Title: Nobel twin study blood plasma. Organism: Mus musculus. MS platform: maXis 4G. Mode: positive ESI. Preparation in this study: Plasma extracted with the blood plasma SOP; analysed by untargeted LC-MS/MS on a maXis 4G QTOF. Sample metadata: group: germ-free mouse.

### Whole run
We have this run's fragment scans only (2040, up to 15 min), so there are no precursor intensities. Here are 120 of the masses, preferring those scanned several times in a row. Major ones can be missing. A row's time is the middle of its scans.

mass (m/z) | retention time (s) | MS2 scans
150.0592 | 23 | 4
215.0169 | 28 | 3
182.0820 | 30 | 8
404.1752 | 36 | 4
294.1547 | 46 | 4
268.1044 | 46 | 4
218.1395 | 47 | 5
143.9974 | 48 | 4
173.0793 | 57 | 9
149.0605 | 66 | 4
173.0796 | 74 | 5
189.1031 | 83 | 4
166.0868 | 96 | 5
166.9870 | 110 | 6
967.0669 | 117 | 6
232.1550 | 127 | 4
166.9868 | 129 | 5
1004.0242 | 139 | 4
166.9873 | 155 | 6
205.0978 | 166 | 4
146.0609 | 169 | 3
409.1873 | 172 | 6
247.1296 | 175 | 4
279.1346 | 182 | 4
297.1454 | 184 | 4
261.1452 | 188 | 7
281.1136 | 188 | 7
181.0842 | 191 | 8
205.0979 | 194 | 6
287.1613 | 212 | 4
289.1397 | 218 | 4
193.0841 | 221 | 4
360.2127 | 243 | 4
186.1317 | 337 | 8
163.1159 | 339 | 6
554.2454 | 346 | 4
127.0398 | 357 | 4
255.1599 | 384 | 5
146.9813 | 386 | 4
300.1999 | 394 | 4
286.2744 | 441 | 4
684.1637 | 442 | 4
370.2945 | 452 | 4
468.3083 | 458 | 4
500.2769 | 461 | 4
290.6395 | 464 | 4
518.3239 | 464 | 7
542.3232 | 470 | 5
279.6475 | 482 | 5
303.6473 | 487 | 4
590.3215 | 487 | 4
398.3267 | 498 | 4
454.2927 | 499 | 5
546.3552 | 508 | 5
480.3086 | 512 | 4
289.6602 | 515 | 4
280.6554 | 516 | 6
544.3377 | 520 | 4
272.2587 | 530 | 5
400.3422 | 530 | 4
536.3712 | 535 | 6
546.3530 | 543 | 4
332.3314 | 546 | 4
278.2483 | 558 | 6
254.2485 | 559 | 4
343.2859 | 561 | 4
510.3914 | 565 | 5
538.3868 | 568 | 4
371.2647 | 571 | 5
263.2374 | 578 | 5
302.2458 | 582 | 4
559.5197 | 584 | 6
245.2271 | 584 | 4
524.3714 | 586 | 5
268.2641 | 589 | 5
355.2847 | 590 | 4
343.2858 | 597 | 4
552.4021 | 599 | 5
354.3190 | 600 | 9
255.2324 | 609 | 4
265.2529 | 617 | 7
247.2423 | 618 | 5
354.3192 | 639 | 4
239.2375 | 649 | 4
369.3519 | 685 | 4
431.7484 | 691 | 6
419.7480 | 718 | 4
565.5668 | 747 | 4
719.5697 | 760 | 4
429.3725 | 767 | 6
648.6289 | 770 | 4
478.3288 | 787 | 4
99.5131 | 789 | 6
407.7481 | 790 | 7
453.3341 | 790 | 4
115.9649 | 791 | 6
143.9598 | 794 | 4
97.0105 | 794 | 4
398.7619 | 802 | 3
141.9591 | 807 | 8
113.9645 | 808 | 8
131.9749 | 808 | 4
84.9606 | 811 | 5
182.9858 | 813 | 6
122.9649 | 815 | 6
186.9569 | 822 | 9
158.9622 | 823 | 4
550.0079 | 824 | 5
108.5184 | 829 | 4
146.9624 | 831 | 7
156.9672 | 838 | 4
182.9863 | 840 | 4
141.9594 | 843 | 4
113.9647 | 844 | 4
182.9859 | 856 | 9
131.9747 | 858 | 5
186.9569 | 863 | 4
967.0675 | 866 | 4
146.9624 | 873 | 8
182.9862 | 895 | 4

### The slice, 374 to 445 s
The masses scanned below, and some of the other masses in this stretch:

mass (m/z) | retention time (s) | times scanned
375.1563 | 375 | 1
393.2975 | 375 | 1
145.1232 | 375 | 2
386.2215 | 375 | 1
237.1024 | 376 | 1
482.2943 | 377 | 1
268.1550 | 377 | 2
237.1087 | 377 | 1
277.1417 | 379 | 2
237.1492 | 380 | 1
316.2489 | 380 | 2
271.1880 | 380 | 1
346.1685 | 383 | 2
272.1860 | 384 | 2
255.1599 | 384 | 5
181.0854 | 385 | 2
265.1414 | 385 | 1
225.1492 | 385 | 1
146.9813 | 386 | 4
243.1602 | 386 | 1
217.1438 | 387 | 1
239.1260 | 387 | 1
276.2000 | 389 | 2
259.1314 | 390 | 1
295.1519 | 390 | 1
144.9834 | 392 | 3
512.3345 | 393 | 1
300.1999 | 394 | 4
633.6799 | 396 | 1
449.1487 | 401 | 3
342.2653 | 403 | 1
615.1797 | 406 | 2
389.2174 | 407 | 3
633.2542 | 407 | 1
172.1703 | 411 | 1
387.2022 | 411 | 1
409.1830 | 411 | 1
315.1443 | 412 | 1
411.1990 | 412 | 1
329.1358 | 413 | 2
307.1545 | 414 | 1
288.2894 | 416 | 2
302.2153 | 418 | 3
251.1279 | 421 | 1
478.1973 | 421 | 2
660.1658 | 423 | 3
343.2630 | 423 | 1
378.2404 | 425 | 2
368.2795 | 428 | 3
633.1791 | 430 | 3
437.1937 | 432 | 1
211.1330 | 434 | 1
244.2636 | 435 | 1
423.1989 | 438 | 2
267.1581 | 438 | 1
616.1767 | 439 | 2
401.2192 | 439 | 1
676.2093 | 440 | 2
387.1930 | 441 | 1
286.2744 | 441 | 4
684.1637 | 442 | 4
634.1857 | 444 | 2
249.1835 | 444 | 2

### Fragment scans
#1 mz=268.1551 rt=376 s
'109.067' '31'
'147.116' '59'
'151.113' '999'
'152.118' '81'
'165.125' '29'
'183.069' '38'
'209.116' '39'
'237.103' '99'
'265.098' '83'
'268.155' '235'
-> Ion formula probably C14H22NO4+. A better scan would help confirm this.
Peak assignments: m/z 151.113 C10H15O+ loss of C4H7NO3; m/z 268.155 C14H22NO4+ (precursor)

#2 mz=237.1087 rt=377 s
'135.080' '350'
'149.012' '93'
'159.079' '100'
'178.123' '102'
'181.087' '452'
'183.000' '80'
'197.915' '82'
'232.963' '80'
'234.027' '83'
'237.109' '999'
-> No confident formula. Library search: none.

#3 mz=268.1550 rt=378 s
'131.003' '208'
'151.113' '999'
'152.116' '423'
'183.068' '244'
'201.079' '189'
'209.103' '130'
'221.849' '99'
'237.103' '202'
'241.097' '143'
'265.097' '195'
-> Ion formula probably C14H22NO4+.

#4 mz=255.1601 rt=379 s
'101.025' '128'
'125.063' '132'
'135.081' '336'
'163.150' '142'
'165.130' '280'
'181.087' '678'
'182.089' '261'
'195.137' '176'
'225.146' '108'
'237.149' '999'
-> Ion formula probably C14H23O4+. A better scan would help confirm this.

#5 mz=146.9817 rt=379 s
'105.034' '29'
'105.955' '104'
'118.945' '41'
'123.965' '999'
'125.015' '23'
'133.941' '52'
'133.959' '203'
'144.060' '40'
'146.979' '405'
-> Likely inorganic or metal-containing ion.

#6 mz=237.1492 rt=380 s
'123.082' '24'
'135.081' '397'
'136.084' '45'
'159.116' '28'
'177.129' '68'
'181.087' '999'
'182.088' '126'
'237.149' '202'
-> The ion is C14H21O3+. A better scan would help confirm this.
Peak assignments: m/z 135.081 C9H11O+ loss of C5H10O2; m/z 177.129 C12H17O+ loss of C2H4O2; m/z 181.087 C10H13O3+ loss of C4H8; m/z 237.149 C14H21O3+ (precursor)

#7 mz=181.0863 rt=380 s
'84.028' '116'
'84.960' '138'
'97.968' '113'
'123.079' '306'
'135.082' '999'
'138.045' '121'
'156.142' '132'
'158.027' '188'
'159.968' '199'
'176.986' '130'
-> Likely formula C10H12O3 ([M+H]+, ion C10H13O3+).

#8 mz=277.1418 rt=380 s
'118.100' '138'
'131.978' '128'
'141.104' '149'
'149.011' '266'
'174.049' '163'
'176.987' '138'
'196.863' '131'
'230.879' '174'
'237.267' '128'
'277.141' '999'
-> Ion formula probably C14H22NaO4+. Another ion of the same compound would help confirm this. Much of the strong signal is not assigned to this ion.

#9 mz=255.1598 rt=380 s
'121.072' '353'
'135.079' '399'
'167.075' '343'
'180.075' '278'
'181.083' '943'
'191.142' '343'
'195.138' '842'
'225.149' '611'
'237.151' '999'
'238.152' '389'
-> Ion formula probably C14H23O4+. A better scan would help confirm this. Much of the strong signal is not assigned to this ion.

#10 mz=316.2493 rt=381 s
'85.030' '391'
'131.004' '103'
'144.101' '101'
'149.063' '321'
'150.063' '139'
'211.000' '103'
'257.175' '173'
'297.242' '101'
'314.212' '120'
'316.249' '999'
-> The ion is C17H34NO4+. A better scan would help confirm this. Much of the strong signal is not assigned to this ion.

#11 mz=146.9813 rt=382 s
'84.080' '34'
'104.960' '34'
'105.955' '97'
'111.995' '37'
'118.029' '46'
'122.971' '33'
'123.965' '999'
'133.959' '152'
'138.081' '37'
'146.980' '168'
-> Likely inorganic or metal-containing ion.

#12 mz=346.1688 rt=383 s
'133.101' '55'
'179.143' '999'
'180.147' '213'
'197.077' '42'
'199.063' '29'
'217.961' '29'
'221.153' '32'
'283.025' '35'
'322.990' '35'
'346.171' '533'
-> Ion formula probably C16H28NO5S+. A better scan would help confirm this.
Peak assignments: m/z 179.143 C12H19O+ loss of C4H9NO4S; m/z 346.171 C16H28NO5S+ (precursor)

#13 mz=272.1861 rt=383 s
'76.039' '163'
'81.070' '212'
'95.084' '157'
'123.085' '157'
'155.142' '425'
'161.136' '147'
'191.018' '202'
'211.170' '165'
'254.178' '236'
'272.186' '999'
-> Losses from the precursor: H2O to 254.178. Fragments with one fitting formula: 81.070 C6H9+, 76.039 C2H6NO2+. No confident formula. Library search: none.

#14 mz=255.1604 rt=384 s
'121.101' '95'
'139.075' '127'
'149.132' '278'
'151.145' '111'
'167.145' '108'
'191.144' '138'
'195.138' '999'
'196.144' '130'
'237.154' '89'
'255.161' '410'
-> Likely formula C14H22O4 ([M+H]+, ion C14H23O4+). A better scan would help confirm this.
Peak assignments: m/z 121.101 C9H13+ loss of C5H10O4; m/z 139.075 C8H11O2+ loss of C6H12O2; m/z 167.145 C11H19O+ loss of C3H4O3; m/z 191.144 C13H19O+ loss of CH2O2 + H2O; m/z 195.138 C12H19O2+ loss of C2H4O2; m/z 255.161 C14H23O4+ (precursor)

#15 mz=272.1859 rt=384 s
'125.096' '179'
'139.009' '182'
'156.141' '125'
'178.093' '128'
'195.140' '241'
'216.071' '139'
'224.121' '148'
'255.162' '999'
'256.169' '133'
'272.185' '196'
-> Comes out with scan 14, and together they fit one molecule, C14H22O4, as [M+H]+ there and [M+NH4]+ here. That would make the ion C14H26NO4+.

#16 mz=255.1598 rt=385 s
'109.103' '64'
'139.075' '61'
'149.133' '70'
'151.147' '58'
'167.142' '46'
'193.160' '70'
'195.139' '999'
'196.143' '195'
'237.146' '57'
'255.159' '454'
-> The ion is C14H23O4+. A better scan would help confirm this.
Peak assignments: m/z 139.075 C8H11O2+ loss of C6H12O2; m/z 149.133 C11H17+ loss of C3H6O4; m/z 193.160 C13H21O+ loss of CH2O3; m/z 195.139 C12H19O2+ loss of C2H4O2; m/z 255.159 C14H23O4+ (precursor)

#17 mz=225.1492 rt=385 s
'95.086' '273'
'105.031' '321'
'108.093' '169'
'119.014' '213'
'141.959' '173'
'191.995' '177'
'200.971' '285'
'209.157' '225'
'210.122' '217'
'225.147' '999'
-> Fragments with one fitting formula: 95.086 C7H11+. No confident formula. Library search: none.

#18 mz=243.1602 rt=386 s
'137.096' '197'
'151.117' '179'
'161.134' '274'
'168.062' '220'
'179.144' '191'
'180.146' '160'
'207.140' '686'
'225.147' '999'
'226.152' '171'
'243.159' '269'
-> Losses from the precursor: 2 H2O to 207.140. No confident formula. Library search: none.

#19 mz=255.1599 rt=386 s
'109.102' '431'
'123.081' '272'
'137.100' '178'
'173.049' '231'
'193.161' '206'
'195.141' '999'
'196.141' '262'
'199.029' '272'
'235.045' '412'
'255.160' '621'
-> The ion is C14H23O4+. A better scan would help confirm this. Much of the strong signal is not assigned to this ion.

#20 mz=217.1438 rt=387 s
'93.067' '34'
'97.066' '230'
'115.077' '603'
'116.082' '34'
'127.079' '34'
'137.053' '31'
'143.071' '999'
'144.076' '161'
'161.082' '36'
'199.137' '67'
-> Formula candidates: C11H21O4+ 0.90. The first would be C11H20O4 as [M+H]+. Assuming C11H21O4+: assigned product ions: 143.071 C7H11O3+, 115.077 C6H11O2+, 97.066 C6H9O+. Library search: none.

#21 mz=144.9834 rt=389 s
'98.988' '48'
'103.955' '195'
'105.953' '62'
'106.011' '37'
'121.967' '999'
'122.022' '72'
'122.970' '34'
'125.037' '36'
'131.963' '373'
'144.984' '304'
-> Reads as chromium adduct ion (CrC2H7NO3+). A better scan would help confirm this.

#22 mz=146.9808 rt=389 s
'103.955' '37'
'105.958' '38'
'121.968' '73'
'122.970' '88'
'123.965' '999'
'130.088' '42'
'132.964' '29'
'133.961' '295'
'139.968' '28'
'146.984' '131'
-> Likely inorganic or metal-containing ion.

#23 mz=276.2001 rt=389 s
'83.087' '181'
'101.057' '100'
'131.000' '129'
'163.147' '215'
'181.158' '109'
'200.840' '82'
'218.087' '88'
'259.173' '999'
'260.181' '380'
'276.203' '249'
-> Fragments with one fitting formula: 83.087 C6H11+. No confident formula. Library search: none.

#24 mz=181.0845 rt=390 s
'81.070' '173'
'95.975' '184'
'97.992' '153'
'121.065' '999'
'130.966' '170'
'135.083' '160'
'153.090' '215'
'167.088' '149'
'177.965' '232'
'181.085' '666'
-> Losses from the precursor: CO to 153.090, C2H4O2 to 121.065. Fragments with one fitting formula: 81.070 C6H9+. No confident formula. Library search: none.

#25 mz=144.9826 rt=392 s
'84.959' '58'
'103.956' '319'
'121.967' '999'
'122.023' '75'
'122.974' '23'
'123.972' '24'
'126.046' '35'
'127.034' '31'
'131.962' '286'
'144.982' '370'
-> Reads as chromium adduct ion (CrC2H7NO3+). A better scan would help confirm this.

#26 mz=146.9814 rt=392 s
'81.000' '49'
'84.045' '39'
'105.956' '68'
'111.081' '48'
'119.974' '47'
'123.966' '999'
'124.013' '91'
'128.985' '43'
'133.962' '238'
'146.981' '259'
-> Likely inorganic or metal-containing ion.

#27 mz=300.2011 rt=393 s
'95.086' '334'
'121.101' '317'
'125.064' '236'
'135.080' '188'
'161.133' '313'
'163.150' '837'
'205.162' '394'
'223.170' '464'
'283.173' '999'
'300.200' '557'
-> Fragments with one fitting formula: 121.101 C9H13+, 95.086 C7H11+. No confident formula. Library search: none.

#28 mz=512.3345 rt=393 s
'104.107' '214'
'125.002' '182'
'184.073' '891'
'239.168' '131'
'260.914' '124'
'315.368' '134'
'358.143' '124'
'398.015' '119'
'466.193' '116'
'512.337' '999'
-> Ion formula probably C24H51NO8P+.

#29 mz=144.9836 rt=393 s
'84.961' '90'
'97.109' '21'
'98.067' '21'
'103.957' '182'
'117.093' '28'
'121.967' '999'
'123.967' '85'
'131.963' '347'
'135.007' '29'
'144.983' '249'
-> Reads as chromium adduct ion (CrC2H7NO3+). A better scan would help confirm this.

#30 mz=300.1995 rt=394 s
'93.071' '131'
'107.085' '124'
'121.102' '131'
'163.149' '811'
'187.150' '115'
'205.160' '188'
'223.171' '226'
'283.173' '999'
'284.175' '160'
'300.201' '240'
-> Ion formula probably C16H30NO2S+.
Peak assignments: m/z 93.071 C7H9+; m/z 107.085 C8H11+ loss of C8H19NO2S; m/z 121.102 C9H13+ loss of C7H17NO2S; m/z 163.149 C12H19+ loss of C4H11NO2S; m/z 187.150 C14H19+; m/z 205.160 C14H21O+; m/z 223.171 C14H23O2+ loss of C2H7NS; m/z 283.173 C16H27O2S+ loss of NH3; m/z 300.201 C16H30NO2S+ (precursor)

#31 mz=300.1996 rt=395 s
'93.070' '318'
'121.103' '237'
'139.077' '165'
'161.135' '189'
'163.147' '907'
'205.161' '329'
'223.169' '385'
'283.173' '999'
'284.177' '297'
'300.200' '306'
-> The ion is C16H30NO2S+. A better scan would help confirm this.
Peak assignments: m/z 93.070 C7H9+; m/z 121.103 C9H13+ loss of C7H17NO2S; m/z 139.077 C8H11O2+ loss of C8H19NS; m/z 205.161 C14H21O+; m/z 283.173 C16H27O2S+ loss of NH3; m/z 300.200 C16H30NO2S+ (precursor)

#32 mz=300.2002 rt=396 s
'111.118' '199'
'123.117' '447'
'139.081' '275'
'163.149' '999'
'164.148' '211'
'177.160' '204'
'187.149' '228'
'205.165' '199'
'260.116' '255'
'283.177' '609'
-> Ion formula probably C16H30NO2S+. A better scan would help confirm this.

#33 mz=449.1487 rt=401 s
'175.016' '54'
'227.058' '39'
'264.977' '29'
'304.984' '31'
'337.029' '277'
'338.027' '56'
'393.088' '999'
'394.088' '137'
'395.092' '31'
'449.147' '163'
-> Losses from the precursor: C4H8 to 393.088. No confident formula. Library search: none.

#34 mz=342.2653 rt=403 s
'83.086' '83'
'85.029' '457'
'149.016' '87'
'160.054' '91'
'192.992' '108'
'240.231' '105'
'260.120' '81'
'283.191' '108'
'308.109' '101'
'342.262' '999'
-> Fragments with one fitting formula: 85.029 C4H5O2+, 83.086 C6H11+. Formula candidates: C19H36NO4+ 0.17. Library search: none.

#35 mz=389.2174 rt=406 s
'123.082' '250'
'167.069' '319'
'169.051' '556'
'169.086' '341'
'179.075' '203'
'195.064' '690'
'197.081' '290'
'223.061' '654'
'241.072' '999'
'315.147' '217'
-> Likely formula C19H32O8 ([M+H]+, ion C19H33O8+).

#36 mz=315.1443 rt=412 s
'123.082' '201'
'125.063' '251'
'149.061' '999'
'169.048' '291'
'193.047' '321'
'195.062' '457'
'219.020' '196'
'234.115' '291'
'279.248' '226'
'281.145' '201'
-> No confident formula. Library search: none.

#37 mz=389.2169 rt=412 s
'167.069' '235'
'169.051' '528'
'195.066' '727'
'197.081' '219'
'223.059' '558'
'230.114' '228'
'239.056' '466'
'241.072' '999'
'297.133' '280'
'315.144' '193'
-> Ion formula probably C19H33O8+. A better scan would help confirm this. Much of the strong signal is not assigned to this ion.

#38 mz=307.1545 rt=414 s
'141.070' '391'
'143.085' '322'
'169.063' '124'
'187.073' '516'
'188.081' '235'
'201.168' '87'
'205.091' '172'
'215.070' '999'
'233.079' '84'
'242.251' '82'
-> Likely formula C17H22O5 ([M+H]+, ion C17H23O5+). Much of the strong signal is not assigned to this ion.

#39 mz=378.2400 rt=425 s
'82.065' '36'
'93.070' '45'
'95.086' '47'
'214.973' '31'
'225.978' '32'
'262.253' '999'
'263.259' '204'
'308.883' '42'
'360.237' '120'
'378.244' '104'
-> The ion is C18H37NO5P+. Much of the strong signal is not assigned to this ion.

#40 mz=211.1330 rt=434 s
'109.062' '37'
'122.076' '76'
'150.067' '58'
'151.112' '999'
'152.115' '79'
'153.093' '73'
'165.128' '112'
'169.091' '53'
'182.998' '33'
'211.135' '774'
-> Likely formula C12H18O3 ([M+H]+, ion C12H19O3+).

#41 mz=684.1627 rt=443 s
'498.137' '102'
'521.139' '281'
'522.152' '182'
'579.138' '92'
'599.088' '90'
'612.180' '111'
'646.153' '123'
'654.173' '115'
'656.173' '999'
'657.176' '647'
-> Losses from the precursor: CO to 656.173. No confident formula. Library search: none.

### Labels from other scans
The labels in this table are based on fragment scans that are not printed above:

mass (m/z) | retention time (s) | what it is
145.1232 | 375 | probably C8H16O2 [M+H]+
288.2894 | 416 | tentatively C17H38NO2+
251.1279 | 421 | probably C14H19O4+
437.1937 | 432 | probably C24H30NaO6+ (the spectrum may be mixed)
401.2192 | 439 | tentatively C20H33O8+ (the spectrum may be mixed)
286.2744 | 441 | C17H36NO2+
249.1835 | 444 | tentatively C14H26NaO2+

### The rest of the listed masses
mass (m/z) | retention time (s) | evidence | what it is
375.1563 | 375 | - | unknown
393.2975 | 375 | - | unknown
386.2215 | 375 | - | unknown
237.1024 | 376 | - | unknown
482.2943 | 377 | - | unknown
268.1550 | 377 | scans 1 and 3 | tentatively C14H22NO4+
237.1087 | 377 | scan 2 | unknown
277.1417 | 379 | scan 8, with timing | probably [M+Na]+ of the molecule that gives 255.1599 (C14H22O4)
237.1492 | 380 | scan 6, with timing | probably [M+H-H2O]+ of the molecule that gives 255.1599 (C14H22O4)
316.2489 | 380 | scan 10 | probably C17H34NO4+ (the spectrum may be mixed)
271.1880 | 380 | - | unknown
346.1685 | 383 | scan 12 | tentatively C16H28NO5S+
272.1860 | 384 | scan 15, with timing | probably [M+NH4]+ of the molecule that gives 255.1599 (C14H22O4)
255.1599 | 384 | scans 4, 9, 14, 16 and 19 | probably C14H22O4 [M+H]+
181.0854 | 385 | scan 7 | probably C10H12O3 [M+H]+
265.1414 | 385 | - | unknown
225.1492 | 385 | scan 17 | unknown
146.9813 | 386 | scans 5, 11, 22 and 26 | probably an inorganic or metal-containing ion
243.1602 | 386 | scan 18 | unknown
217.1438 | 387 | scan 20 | unknown
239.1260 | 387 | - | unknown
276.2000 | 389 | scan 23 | unknown
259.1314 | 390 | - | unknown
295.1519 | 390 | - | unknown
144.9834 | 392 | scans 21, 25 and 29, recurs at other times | probably a chromium adduct ion (perhaps background, or a peak's tail)
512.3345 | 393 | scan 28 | tentatively C24H51NO8P+
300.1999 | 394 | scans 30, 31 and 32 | tentatively C16H30NO2S+
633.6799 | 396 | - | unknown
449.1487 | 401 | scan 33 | unknown
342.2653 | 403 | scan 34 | unknown
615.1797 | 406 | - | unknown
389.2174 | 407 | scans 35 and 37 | probably C19H32O8 [M+H]+
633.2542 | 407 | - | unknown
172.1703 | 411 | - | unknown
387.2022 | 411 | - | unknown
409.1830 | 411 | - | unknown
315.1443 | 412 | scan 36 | unknown
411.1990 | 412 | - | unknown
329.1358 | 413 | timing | probably [M+Na]+ of the molecule that gives 307.1545 (C17H22O5)
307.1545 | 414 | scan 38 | probably C17H22O5 [M+H]+ (the spectrum may be mixed)
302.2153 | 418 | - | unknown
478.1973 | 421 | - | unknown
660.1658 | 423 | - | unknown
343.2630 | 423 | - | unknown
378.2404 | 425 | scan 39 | probably C18H37NO5P+ (the spectrum may be mixed)
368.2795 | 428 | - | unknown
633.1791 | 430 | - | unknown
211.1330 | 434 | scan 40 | probably C12H18O3 [M+H]+
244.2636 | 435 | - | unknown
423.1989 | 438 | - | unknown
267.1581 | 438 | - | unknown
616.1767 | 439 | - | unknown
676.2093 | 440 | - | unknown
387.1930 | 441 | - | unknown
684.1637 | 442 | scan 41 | unknown
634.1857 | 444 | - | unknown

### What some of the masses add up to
- At 384 s, 4 masses probably come from one molecule, C14H22O4: 255.1599 [M+H]+, 277.1417 [M+Na]+, 272.1860 [M+NH4]+ and 237.1492 [M+H-H2O]+.
- At 414 s, 2 masses probably come from one molecule, C17H22O5: 307.1545 [M+H]+ and 329.1358 [M+Na]+.